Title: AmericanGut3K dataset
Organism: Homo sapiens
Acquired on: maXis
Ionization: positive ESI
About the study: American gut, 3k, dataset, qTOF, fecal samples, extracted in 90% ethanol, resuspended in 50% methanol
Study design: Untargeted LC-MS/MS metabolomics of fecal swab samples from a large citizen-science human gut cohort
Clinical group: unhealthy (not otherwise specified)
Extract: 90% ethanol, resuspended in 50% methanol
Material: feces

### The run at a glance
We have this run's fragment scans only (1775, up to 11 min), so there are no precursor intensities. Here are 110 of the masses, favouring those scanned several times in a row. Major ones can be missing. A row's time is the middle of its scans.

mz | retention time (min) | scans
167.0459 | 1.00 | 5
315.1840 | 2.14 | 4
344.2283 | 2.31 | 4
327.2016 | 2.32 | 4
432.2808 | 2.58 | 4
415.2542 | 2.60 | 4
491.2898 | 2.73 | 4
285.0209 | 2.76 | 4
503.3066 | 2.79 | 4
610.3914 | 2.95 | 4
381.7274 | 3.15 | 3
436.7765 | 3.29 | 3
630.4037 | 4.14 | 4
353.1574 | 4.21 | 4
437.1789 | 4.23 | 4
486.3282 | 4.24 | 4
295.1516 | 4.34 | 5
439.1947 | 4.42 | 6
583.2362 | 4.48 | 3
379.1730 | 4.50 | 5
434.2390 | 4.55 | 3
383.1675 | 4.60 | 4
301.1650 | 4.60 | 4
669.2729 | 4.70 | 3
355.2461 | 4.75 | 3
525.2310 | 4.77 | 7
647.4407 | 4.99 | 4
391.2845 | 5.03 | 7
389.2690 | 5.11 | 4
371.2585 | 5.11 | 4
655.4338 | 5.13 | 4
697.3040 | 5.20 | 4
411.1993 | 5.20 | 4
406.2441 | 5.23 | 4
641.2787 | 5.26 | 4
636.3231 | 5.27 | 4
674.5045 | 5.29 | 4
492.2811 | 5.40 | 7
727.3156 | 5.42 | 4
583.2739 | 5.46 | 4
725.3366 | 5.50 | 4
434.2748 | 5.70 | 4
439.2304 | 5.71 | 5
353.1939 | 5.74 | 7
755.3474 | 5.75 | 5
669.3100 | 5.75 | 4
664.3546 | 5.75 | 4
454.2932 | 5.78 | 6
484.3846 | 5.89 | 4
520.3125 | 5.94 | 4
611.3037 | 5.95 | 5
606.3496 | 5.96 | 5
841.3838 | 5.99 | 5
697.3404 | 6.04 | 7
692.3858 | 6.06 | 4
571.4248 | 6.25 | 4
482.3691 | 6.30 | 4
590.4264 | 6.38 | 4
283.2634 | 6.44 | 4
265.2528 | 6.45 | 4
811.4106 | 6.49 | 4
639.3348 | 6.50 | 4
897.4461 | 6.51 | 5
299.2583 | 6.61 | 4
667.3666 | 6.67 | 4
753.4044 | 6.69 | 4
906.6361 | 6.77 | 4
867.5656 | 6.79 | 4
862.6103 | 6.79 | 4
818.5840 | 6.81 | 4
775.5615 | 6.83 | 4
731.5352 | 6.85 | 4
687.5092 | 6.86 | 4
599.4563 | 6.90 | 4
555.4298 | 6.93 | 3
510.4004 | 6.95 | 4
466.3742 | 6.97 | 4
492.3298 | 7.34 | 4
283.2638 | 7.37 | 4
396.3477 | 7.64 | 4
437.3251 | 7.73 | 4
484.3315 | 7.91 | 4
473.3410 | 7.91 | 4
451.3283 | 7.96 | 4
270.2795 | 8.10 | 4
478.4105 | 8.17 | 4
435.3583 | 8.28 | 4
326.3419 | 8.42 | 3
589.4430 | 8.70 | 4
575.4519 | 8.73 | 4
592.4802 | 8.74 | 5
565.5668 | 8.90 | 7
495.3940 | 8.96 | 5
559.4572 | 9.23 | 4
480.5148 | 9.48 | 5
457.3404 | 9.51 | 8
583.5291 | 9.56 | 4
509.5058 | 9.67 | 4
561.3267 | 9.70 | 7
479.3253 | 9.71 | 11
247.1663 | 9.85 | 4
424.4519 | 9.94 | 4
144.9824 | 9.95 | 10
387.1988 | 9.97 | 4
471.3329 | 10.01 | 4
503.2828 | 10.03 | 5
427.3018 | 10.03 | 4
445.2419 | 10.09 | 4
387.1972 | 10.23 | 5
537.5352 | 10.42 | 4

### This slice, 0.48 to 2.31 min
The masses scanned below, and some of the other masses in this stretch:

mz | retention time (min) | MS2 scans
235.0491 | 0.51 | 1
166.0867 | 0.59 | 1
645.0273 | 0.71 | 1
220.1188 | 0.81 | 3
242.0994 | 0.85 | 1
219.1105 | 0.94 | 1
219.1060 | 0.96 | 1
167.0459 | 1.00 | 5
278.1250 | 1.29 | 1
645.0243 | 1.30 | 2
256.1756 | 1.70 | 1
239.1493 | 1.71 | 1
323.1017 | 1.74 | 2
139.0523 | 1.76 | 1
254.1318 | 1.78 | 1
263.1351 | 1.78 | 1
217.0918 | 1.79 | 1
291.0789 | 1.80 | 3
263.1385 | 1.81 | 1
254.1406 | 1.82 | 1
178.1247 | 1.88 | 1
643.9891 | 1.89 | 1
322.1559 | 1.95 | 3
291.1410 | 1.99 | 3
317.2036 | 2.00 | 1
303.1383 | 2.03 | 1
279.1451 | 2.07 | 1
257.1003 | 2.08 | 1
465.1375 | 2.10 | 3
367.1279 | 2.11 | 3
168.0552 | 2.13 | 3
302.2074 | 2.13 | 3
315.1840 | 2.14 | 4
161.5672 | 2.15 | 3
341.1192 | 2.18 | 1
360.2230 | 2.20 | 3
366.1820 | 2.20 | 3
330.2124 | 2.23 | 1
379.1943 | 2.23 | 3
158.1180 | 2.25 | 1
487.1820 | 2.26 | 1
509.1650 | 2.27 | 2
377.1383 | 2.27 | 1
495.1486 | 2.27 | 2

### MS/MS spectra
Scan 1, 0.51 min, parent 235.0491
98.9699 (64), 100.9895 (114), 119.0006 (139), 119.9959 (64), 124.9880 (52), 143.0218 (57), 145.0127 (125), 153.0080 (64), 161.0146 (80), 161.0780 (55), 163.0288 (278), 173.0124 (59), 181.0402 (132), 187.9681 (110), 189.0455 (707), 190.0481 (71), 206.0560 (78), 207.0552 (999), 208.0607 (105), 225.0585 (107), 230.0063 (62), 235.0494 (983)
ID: Likely metal adduct ion.

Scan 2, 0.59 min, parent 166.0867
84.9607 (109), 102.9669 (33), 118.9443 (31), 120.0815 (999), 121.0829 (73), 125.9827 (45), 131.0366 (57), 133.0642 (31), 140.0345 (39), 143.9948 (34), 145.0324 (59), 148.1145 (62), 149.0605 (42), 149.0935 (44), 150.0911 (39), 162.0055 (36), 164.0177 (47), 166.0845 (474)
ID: Likely Phenylalanine, NC(Cc1ccccc1)C(=O)O (C9H11NO2, [M+H]+). This scan alone may not settle the call.
Assigned peaks:
166.0845: precursor
120.0815: C8H10N+ phenylalanine immonium
Structure candidates for C9H11NO2 [M+H]+, most likely first:
Phenylalanine, NC(Cc1ccccc1)C(=O)O (0.82)
not listed (0.18)

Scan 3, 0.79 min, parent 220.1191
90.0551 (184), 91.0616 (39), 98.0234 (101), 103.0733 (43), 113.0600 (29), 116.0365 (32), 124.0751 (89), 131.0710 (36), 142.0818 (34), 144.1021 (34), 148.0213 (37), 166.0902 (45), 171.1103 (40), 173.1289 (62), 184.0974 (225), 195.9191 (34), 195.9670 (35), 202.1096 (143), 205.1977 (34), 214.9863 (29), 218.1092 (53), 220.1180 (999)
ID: [M+H]+ of C9H17NO5; best candidate, uncertain: pantothenic acid, CC(C)(CO)C(O)C(=O)NCCC(=O)O. This scan alone may not settle the call.
Assigned peaks:
220.1180: precursor
184.0974: C9H14NO3+ (2 H2O lost)
144.1021: C7H14NO2+ (C2H4O3 lost)
131.0710: C6H11O3+ (C3H7NO2 lost)
124.0751: C7H10NO+
113.0600: C6H9O2+
98.0234: C4H4NO2+
90.0551: C3H8NO2+
Structure candidates for C9H17NO5 [M+H]+, most likely first:
pantothenic acid, CC(C)(CO)C(O)C(=O)NCCC(=O)O (0.53)
not listed (0.47)

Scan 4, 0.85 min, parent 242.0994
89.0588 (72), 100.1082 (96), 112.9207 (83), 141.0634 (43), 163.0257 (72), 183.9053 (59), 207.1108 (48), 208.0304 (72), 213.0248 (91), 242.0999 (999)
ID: Comes out with scan 3, and together they fit one molecule, C9H17NO5, as [M+H]+ there and [M+Na]+ here. The ion is then C9H17NNaO5+.

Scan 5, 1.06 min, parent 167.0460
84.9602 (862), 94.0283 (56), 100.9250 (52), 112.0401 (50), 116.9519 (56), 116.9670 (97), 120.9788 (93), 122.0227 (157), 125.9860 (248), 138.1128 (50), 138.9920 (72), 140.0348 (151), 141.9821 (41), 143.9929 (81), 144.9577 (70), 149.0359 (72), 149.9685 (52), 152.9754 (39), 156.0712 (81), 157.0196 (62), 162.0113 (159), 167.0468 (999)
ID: Mass differences fit HCN to 140.0348. Low-mass fragments fit 140.0348 C6H6NO3+, 112.0401 C5H6NO2+. No formula scored well. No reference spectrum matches.

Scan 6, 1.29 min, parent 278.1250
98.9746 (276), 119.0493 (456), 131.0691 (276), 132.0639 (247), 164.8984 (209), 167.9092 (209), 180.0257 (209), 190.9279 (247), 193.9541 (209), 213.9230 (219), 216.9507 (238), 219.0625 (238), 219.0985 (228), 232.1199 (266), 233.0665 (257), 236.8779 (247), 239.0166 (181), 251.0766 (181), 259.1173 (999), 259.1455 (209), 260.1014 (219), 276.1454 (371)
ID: Mass differences fit C2H7N to 233.0665, CH2O2 to 232.1199. No formula scored well. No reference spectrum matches.

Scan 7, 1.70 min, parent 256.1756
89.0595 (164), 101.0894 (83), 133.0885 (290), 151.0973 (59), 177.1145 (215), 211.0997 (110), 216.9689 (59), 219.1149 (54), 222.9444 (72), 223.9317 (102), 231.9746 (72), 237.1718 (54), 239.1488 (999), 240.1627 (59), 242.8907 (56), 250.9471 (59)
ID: Ion formula C10H26NO6+; adduct and structure open. This scan alone may not settle the call.
Assigned peaks:
239.1488: C10H23O6+ (NH3 lost)
89.0595: C4H9O2+

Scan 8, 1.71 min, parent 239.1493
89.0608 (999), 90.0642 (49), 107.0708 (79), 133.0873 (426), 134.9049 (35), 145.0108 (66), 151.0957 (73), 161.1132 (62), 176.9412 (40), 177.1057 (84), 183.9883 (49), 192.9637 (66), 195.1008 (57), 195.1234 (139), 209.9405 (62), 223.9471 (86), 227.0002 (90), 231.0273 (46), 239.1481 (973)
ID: Ion formula C10H23O6+; adduct and structure open. This scan alone may not settle the call.

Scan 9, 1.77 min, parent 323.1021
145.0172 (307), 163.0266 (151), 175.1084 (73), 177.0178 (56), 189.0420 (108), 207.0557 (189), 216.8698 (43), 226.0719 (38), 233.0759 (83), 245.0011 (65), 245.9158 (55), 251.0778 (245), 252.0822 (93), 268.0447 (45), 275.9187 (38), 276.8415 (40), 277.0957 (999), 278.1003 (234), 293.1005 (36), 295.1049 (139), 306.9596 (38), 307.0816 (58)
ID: Ion C18H15N2O4+, likely [M+H]+ of C18H14N2O4; structure open. This scan alone may not settle the call.
Assigned peaks:
277.0957: C17H13N2O2+ (CH2O2 lost)
207.0557: C13H7N2O+
189.0420: C10H7NO3+•
177.0178: C9H5O4+
163.0266: C8H5NO3+•

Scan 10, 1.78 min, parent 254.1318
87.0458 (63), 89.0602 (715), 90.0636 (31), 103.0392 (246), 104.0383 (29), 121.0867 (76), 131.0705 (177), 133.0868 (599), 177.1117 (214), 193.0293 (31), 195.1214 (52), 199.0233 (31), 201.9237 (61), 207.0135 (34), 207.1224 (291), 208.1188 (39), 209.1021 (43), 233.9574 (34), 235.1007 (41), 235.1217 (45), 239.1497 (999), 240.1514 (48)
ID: No formula scored well. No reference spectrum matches.

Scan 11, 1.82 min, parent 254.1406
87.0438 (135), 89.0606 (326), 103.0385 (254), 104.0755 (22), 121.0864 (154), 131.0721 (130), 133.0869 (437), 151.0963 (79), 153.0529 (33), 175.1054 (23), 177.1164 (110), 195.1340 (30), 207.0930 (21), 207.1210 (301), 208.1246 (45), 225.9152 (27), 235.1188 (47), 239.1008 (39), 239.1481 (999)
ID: Low-mass fragments fit 121.0864 C5H13O3+. No formula scored well. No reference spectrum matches.

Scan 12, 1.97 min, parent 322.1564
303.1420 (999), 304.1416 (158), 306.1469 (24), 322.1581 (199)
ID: Best ion formula, uncertain: C19H20N3O2+. This scan alone may not settle the call.

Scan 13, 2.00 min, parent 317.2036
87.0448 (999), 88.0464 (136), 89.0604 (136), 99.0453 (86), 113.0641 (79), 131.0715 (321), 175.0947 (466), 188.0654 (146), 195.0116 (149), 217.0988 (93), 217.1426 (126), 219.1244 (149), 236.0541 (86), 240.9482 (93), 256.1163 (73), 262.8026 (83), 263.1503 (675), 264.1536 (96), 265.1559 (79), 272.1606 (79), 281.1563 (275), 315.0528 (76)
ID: Low-mass fragments fit 89.0604 C4H9O2+, 87.0448 C4H7O2+. No formula scored well. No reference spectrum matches.

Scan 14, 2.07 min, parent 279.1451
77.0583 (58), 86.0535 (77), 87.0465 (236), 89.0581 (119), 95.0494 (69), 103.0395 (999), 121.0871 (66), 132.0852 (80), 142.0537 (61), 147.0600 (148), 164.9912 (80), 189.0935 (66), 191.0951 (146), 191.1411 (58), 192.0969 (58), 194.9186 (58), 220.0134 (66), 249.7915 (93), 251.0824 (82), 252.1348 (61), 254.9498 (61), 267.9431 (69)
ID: Best ion formula, uncertain: C12H23O7+. This scan alone may not settle the call.
Assigned peaks:
103.0395: C4H7O3+
95.0494: C6H7O+

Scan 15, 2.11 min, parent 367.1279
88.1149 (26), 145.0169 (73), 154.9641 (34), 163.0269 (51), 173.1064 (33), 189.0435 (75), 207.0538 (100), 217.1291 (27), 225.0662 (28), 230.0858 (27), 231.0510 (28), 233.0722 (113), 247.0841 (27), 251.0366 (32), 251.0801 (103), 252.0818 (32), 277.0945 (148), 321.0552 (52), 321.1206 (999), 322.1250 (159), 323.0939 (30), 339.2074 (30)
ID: Best ion formula, uncertain: C20H19N2O5+. This scan alone may not settle the call.

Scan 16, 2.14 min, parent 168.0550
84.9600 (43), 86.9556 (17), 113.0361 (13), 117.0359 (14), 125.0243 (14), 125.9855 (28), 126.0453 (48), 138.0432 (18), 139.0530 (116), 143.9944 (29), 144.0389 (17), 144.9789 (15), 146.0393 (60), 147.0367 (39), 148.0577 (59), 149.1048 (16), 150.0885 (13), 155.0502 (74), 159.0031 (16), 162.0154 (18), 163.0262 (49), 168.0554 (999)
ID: Mass differences fit CH2O to 138.0432, C2H2O to 126.0453. No formula scored well. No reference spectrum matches.

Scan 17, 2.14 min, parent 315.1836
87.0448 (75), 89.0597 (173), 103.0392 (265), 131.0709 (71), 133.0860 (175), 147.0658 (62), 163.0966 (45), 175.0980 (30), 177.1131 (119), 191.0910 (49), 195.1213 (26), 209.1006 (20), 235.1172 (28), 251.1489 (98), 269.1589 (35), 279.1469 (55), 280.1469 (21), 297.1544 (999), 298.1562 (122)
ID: Probably not a sample metabolite as such: magnesium adduct ion, MgC15H31O3S+.

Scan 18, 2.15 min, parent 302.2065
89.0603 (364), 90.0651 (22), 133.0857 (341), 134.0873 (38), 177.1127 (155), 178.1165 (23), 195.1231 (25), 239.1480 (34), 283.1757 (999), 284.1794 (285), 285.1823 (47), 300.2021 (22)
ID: Probably not a sample metabolite as such: magnesium adduct ion, MgC16H31O2Na+.

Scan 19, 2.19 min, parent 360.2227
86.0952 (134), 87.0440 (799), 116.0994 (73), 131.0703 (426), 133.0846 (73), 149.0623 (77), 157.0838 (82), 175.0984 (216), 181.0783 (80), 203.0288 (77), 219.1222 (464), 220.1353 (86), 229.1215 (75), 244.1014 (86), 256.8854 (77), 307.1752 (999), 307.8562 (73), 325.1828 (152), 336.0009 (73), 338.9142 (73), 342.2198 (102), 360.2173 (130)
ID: Low-mass fragments fit 131.0703 C6H11O3+, 87.0440 C4H7O2+, 86.0952 C5H12N+. No formula scored well. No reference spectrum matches.

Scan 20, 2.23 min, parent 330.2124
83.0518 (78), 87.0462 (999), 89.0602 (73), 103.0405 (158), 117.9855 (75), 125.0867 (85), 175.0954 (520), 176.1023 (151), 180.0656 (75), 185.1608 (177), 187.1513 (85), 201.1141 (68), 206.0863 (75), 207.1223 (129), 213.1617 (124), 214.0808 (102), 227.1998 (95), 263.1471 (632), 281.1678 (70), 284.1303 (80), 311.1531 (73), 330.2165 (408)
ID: Low-mass fragments fit 89.0602 C4H9O2+. No formula scored well. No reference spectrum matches.

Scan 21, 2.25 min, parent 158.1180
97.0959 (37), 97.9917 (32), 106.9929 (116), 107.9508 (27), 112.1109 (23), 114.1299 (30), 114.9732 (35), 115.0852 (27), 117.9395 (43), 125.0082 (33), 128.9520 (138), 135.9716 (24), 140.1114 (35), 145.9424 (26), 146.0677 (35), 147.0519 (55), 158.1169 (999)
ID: Ion formula C8H16NO2+; adduct and structure open. This scan alone may not settle the call.

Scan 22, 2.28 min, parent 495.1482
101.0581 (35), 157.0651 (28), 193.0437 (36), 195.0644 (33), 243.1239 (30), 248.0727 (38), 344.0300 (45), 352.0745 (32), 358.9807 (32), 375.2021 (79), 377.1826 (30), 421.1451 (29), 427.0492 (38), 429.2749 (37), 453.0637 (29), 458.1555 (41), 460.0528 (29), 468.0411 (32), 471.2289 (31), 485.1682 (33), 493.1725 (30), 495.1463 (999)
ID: Best ion formula, uncertain: C19H28KN4O9+. This ion alone may not settle the call.

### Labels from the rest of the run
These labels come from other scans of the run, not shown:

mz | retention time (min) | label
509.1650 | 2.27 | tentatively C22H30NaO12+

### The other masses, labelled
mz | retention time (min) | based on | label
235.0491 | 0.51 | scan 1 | probably a metal adduct ion
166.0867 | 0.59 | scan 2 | likely Phenylalanine, C9H11NO2 [M+H]+
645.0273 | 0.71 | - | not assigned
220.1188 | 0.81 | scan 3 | tentatively pantothenic acid, C9H17NO5 [M+H]+
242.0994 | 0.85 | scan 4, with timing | probably [M+Na]+ of the molecule that gives 220.1188 (tentatively pantothenic acid)
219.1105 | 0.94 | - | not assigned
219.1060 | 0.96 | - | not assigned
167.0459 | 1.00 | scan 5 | not assigned
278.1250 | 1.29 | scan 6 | not assigned
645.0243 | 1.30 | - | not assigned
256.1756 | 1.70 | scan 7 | probably C10H26NO6+
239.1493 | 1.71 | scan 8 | probably C10H23O6+
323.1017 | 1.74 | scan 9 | probably C18H14N2O4 [M+H]+
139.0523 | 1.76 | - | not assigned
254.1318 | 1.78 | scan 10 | not assigned
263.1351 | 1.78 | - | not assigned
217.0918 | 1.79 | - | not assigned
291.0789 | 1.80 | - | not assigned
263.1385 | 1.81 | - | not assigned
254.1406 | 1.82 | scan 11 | not assigned
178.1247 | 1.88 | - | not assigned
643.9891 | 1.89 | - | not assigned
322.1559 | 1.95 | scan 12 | tentatively C19H20N3O2+
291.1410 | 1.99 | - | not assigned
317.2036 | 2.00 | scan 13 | not assigned
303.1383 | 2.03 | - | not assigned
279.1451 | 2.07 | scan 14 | tentatively C12H23O7+
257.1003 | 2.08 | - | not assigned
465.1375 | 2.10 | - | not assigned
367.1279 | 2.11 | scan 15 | tentatively C20H19N2O5+
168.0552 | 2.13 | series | likely a PEG-type polymer or detergent, in a series 44.026 Da apart in neutral mass
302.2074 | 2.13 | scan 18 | probably a magnesium adduct ion
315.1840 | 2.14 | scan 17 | probably a magnesium adduct ion
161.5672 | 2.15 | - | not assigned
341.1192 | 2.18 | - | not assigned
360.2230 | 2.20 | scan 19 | not assigned
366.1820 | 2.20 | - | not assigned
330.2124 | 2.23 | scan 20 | not assigned
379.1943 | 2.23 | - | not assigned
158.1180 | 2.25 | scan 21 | probably C8H16NO2+
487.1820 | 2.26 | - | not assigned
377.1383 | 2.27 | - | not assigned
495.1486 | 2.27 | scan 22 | tentatively C19H28KN4O9+

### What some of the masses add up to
- At 0.81 min, 2 masses probably come from one molecule, tentatively pantothenic acid (C9H17NO5): 220.1188 [M+H]+ and 242.0994 [M+Na]+.